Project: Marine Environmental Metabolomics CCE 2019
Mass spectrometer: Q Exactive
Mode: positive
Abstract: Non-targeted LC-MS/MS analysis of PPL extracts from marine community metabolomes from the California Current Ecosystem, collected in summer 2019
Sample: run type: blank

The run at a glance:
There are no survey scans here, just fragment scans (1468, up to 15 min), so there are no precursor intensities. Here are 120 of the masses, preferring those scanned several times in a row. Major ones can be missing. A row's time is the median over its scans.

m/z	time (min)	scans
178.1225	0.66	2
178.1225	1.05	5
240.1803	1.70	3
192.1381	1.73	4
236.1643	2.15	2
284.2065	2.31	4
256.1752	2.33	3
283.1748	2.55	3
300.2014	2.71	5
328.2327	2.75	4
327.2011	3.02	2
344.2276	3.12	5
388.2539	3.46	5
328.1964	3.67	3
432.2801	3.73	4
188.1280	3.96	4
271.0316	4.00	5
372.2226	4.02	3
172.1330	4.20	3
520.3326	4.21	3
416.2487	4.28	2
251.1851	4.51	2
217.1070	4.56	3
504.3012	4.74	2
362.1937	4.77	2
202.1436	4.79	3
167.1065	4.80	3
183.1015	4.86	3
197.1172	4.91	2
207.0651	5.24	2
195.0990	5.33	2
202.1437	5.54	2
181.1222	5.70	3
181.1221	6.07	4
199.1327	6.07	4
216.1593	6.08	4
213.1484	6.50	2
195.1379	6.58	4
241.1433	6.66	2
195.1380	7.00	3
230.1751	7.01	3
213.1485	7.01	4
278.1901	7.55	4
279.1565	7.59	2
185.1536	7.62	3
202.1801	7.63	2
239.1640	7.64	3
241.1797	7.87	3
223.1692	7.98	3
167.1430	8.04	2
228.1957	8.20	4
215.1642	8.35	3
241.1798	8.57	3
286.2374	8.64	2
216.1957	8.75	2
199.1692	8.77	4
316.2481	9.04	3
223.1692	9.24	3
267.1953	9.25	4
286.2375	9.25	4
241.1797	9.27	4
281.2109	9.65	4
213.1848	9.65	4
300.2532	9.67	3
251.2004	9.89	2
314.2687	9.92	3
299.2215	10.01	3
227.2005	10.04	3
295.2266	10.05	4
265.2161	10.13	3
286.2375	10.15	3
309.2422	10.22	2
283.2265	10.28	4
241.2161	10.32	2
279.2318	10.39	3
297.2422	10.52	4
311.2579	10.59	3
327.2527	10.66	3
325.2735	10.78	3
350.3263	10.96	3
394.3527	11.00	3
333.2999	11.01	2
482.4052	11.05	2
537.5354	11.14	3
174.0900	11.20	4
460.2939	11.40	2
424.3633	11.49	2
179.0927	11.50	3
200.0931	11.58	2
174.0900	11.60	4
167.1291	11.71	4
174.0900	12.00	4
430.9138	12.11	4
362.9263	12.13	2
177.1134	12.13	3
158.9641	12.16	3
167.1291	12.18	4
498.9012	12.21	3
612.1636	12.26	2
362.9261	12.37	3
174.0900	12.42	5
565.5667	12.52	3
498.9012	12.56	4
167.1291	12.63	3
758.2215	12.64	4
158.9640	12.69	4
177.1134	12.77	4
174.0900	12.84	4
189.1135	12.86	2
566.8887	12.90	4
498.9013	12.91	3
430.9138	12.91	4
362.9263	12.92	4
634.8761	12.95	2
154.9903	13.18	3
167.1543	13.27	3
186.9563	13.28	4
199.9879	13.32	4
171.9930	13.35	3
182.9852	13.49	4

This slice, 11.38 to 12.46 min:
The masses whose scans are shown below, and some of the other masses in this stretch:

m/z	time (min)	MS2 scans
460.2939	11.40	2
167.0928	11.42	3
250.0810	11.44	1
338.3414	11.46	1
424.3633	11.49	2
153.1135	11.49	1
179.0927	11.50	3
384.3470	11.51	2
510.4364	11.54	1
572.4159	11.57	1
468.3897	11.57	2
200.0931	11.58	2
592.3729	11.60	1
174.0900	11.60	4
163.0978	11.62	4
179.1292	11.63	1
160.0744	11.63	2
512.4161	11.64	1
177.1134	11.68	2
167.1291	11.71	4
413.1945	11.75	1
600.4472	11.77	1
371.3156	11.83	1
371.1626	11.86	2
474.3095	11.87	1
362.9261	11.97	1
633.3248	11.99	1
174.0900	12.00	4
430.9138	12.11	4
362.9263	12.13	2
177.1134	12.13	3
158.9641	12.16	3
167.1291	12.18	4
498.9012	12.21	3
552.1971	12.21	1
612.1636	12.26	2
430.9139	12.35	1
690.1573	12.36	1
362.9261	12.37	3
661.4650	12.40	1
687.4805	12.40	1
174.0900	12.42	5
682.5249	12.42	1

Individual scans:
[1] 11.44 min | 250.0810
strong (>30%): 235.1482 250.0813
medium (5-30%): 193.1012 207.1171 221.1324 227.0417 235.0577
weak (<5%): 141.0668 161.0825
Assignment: By mass alone: 141.0668 C6H9N2O2+. Formula: undetermined. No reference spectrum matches.

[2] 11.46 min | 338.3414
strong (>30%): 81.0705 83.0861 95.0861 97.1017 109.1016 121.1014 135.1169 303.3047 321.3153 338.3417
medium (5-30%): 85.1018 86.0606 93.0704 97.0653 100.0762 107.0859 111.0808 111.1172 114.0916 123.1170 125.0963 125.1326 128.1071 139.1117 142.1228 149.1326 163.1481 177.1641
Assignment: Ion formula C22H44NO+; adduct and structure open. Estimated probability 1.00.
Annotated peaks:
m/z 81.0705 C6H9+
m/z 83.0861 C6H11+
m/z 85.1018 C6H13+
m/z 86.0606 C4H8NO+
m/z 93.0704 C7H9+
m/z 95.0861 C7H11+
m/z 97.0653 C6H9O+
m/z 97.1017 C7H13+
m/z 100.0762 C5H10NO+
m/z 107.0859 C8H11+
m/z 109.1016 C8H13+
m/z 111.0808 C7H11O+
m/z 111.1172 C8H15+
m/z 114.0916 C6H12NO+
m/z 121.1014 C9H13+
m/z 123.1170 C9H15+
m/z 125.0963 C8H13O+
m/z 125.1326 C9H17+
m/z 128.1071 C7H14NO+
m/z 135.1169 C10H15+
m/z 139.1117 C9H15O+
m/z 142.1228 C8H16NO+
m/z 149.1326 C11H17+
m/z 163.1481 C12H19+
m/z 177.1641 C13H21+
m/z 303.3047 C22H39+
m/z 321.3153 C22H41O+
m/z 338.3417 C22H44NO+ (precursor)

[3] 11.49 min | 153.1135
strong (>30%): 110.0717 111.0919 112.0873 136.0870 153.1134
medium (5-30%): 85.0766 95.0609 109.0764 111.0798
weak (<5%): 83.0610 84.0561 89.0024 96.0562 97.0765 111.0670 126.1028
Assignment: Ion formula C7H13N4+; adduct and structure open. Estimated probability 1.00.
Annotated peaks:
m/z 85.0766 C4H9N2+
m/z 95.0609 C5H7N2+
m/z 109.0764 C6H9N2+
m/z 110.0717 C5H8N3+
m/z 111.0919 C6H11N2+
m/z 112.0873 C5H10N3+
m/z 126.1028 C6H12N3+
m/z 136.0870 C7H10N3+
m/z 153.1134 C7H13N4+ (precursor)

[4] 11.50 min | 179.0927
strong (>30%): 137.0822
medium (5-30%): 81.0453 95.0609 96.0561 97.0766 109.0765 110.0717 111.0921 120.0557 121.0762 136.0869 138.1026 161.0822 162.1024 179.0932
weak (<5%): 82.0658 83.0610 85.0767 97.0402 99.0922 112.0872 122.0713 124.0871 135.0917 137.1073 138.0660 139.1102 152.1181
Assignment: Ion formula C8H11N4O+; adduct and structure open. Estimated probability 0.96.
Annotated peaks:
m/z 81.0453 C4H5N2+
m/z 83.0610 C4H7N2+
m/z 95.0609 C5H7N2+
m/z 96.0561 C4H6N3+
m/z 97.0766 C5H9N2+
m/z 109.0765 C6H9N2+
m/z 110.0717 C5H8N3+
m/z 111.0921 C6H11N2+
m/z 120.0557 C6H6N3+
m/z 121.0762 C7H9N2+
m/z 122.0713 C6H8N3+
m/z 124.0871 C6H10N3+
m/z 136.0869 C7H10N3+
m/z 137.0822 C6H9N4+
m/z 138.0660 C6H8N3O+
m/z 161.0822 C8H9N4+
m/z 179.0932 C8H11N4O+ (precursor)

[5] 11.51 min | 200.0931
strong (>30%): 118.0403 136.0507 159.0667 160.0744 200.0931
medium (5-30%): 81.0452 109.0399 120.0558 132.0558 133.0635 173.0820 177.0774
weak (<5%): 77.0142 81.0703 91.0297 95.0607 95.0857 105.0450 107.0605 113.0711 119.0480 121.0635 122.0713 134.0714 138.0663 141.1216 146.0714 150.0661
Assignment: Ion formula C10H10N5+; adduct and structure open. Estimated probability 0.93.
Annotated peaks:
m/z 81.0452 C4H5N2+
m/z 105.0450 C6H5N2+
m/z 118.0403 C6H4N3+
m/z 120.0558 C6H6N3+
m/z 122.0713 C6H8N3+
m/z 132.0558 C7H6N3+
m/z 133.0635 C7H7N3+•
m/z 146.0714 C8H8N3+
m/z 159.0667 C8H7N4+
m/z 160.0744 C8H8N4+•
m/z 173.0820 C9H9N4+
m/z 200.0931 C10H10N5+ (precursor)

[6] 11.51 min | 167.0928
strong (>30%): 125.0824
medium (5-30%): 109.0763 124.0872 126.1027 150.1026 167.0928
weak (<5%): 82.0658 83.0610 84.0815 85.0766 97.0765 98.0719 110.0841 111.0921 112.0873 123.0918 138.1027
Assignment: Likely formula C7H10N4O ([M+H]+, ion C7H11N4O+). Estimated probability 0.93.
Annotated peaks:
m/z 109.0763 C6H9N2+
m/z 111.0921 C6H11N2+
m/z 124.0872 C6H10N3+
m/z 125.0824 C5H9N4+
m/z 167.0928 C7H11N4O+ (precursor)
Ranked candidates for C7H10N4O [M+H]+:
CC(=O)Nc1nc(C)nc(C)n1 (in silico) (0.06)
CC(=O)Nc1nnc(C)c(C)n1 (in silico) (0.05)
N-[6-(methylamino)pyrimidin-4-yl]acetamide, CNc1cc(NC(C)=O)ncn1 (0.04)
something else (0.85)

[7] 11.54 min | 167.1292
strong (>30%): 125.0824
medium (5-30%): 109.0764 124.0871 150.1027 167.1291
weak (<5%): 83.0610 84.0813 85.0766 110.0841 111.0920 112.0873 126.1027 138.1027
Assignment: Likely formula C8H14N4 ([M+H]+, ion C8H15N4+). Estimated probability 0.89.
Annotated peaks:
m/z 109.0764 C6H9N2+
m/z 124.0871 C6H10N3+
m/z 125.0824 C5H9N4+
m/z 126.1027 C6H12N3+
m/z 150.1027 C8H12N3+
m/z 167.1291 C8H15N4+ (precursor)

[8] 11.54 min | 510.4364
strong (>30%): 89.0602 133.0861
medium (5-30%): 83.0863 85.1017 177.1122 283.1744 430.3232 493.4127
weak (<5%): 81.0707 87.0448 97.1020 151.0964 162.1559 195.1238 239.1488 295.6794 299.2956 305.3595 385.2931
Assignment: Likely formula C27H56O7 ([M+NH4]+, ion C27H60NO7+). Estimated probability 0.97.
Annotated peaks:
m/z 83.0863 C6H11+
m/z 85.1017 C6H13+
m/z 87.0448 C4H7O2+
m/z 239.1488 C10H23O6+
m/z 493.4127 C27H57O7+
Ranked candidates for C27H56O7 [M+NH4]+:
CCCCCCCCCCCCCCCOCCOCCOCCOCCOCCOCCO (0.50)
something else (0.50)

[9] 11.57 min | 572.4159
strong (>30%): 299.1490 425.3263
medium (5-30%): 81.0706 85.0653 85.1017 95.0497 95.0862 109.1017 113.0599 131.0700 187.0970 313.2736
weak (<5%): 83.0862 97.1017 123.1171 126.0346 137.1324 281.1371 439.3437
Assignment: Ion formula probably C31H58NO8+.
Annotated peaks:
m/z 81.0706 C6H9+
m/z 85.0653 C5H9O+
m/z 85.1017 C6H13+
m/z 95.0497 C6H7O+
m/z 95.0862 C7H11+
m/z 109.1017 C8H13+
m/z 113.0599 C6H9O2+
m/z 131.0700 C6H11O3+
m/z 187.0970 C9H15O4+
m/z 299.1490 C15H23O6+
m/z 425.3263 C25H45O5+

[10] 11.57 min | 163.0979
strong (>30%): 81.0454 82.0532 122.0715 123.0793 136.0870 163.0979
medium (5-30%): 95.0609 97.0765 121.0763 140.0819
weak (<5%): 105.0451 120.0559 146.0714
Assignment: Ion formula C8H11N4+; adduct and structure open. Estimated probability 1.00.
Annotated peaks:
m/z 81.0454 C4H5N2+
m/z 95.0609 C5H7N2+
m/z 97.0765 C5H9N2+
m/z 121.0763 C7H9N2+
m/z 122.0715 C6H8N3+
m/z 123.0793 C6H9N3+•
m/z 136.0870 C7H10N3+
m/z 163.0979 C8H11N4+ (precursor)

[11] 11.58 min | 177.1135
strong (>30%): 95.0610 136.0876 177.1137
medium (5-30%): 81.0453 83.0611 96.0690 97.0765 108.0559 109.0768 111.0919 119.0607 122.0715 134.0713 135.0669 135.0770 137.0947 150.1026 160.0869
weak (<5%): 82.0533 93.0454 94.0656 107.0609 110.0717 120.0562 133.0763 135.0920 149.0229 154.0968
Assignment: Ion formula C9H13N4+; adduct and structure open. Estimated probability 1.00.
Annotated peaks:
m/z 81.0453 C4H5N2+
m/z 83.0611 C4H7N2+
m/z 93.0454 C5H5N2+
m/z 94.0656 C6H8N+
m/z 95.0610 C5H7N2+
m/z 97.0765 C5H9N2+
m/z 107.0609 C6H7N2+
m/z 108.0559 C5H6N3+
m/z 109.0768 C6H9N2+
m/z 110.0717 C5H8N3+
m/z 111.0919 C6H11N2+
m/z 119.0607 C7H7N2+
m/z 120.0562 C6H6N3+
m/z 122.0715 C6H8N3+
m/z 133.0763 C8H9N2+
m/z 134.0713 C7H8N3+
m/z 135.0669 C6H7N4+
m/z 135.0920 C8H11N2+
m/z 136.0876 C7H10N3+
m/z 137.0947 C7H11N3+•
m/z 150.1026 C8H12N3+
m/z 160.0869 C9H10N3+
m/z 177.1137 C9H13N4+ (precursor)

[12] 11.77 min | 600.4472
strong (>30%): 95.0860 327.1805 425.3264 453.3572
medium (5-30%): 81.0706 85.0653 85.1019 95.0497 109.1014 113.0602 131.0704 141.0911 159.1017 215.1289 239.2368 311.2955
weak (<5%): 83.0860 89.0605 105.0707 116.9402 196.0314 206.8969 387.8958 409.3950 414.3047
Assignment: Ion formula probably C33H62NO8+.
Annotated peaks:
m/z 81.0706 C6H9+
m/z 83.0860 C6H11+
m/z 85.0653 C5H9O+
m/z 85.1019 C6H13+
m/z 95.0497 C6H7O+
m/z 95.0860 C7H11+
m/z 109.1014 C8H13+
m/z 113.0602 C6H9O2+
m/z 131.0704 C6H11O3+
m/z 141.0911 C8H13O2+
m/z 159.1017 C8H15O3+
m/z 215.1289 C11H19O4+
m/z 239.2368 C16H31O+
m/z 311.2955 C20H39O2+
m/z 327.1805 C17H27O6+
m/z 425.3264 C25H45O5+

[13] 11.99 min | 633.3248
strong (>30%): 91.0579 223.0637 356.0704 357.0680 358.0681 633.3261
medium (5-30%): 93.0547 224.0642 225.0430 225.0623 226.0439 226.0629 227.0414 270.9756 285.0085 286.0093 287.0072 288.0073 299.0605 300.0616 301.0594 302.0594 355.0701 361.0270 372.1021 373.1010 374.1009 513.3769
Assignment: By mass alone: 93.0547 C3H9O3+. Formula: undetermined. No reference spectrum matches.

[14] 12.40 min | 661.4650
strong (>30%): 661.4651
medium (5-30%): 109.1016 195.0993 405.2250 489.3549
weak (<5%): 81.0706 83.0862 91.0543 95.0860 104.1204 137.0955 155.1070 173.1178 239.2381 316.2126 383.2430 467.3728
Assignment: Ion formula C37H66NaO8+; adduct and structure open. Estimated probability 0.98. Likely class: Glycerolipids.
Annotated peaks:
m/z 81.0706 C6H9+
m/z 83.0862 C6H11+
m/z 95.0860 C7H11+
m/z 109.1016 C8H13+
m/z 155.1070 C9H15O2+
m/z 173.1178 C9H17O3+
m/z 195.0993 C9H16NaO3+
m/z 383.2430 C21H35O6+
m/z 405.2250 C21H34NaO6+
m/z 467.3728 C26H52NaO5+
m/z 661.4651 C37H66NaO8+ (precursor)

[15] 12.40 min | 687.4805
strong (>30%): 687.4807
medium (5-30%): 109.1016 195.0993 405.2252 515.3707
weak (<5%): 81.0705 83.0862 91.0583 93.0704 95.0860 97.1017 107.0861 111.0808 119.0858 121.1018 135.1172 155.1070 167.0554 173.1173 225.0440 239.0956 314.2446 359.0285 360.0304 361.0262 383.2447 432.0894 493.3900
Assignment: Ion formula probably C39H68NaO8+. Estimated probability 0.74.
Annotated peaks:
m/z 81.0705 C6H9+
m/z 83.0862 C6H11+
m/z 93.0704 C7H9+
m/z 95.0860 C7H11+
m/z 97.1017 C7H13+
m/z 107.0861 C8H11+
m/z 109.1016 C8H13+
m/z 119.0858 C9H11+
m/z 121.1018 C9H13+
m/z 135.1172 C10H15+
m/z 155.1070 C9H15O2+
m/z 173.1173 C9H17O3+
m/z 195.0993 C9H16NaO3+
m/z 405.2252 C21H34NaO6+
m/z 493.3900 C30H53O5+
m/z 687.4807 C39H68NaO8+ (precursor)

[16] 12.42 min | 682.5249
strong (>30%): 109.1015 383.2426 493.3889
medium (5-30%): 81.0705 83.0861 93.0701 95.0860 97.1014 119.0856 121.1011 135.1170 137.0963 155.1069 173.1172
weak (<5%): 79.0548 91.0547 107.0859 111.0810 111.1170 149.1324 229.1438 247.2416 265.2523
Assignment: Ion formula probably C39H72NO8+.
Annotated peaks:
m/z 81.0705 C6H9+
m/z 83.0861 C6H11+
m/z 91.0547 C7H7+
m/z 93.0701 C7H9+
m/z 95.0860 C7H11+
m/z 97.1014 C7H13+
m/z 109.1015 C8H13+
m/z 111.0810 C7H11O+
m/z 119.0856 C9H11+
m/z 121.1011 C9H13+
m/z 135.1170 C10H15+
m/z 137.0963 C9H13O+
m/z 155.1069 C9H15O2+
m/z 173.1172 C9H17O3+
m/z 493.3889 C30H53O5+

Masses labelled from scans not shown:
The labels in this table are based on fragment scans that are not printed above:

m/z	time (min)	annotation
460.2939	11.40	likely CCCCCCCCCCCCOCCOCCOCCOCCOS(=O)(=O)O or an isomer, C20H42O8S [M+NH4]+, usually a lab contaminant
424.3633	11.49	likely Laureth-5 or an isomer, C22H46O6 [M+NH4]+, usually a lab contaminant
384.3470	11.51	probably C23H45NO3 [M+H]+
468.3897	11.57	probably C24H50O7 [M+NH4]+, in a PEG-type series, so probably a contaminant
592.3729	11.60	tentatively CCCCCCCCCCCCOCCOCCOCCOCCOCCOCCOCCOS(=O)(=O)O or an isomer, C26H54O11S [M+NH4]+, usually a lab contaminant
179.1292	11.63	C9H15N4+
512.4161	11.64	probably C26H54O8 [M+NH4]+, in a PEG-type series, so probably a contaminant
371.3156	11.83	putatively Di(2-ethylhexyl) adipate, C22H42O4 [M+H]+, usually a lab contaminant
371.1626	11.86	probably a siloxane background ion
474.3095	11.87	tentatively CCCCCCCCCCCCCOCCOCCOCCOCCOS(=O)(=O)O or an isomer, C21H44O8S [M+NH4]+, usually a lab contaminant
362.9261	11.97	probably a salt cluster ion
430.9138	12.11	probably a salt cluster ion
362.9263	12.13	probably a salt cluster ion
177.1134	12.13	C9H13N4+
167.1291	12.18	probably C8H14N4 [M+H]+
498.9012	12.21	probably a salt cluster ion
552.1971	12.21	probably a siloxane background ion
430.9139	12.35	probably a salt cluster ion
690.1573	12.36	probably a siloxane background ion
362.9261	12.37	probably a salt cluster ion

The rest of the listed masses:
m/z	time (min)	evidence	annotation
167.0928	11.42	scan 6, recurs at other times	probably C7H10N4O [M+H]+ (perhaps background, or a peak's tail)
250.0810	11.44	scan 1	not assigned
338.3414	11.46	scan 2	C22H44NO+
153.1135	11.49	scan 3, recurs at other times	C7H13N4+ (perhaps background, or a peak's tail)
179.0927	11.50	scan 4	C8H11N4O+
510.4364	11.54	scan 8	probably C27H56O7 [M+NH4]+
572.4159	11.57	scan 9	tentatively C31H58NO8+
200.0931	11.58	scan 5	C10H10N5+
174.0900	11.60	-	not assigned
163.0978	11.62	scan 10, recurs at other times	C8H11N4+ (perhaps background, or a peak's tail)
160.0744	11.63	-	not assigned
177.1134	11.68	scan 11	C9H13N4+
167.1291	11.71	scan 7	probably C8H14N4 [M+H]+
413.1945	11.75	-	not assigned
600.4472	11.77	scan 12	tentatively C33H62NO8+
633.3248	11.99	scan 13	not assigned
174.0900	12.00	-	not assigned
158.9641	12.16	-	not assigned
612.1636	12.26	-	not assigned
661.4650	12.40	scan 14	C37H66NaO8+
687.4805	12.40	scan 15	tentatively C39H68NaO8+
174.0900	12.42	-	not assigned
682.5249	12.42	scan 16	tentatively C39H72NO8+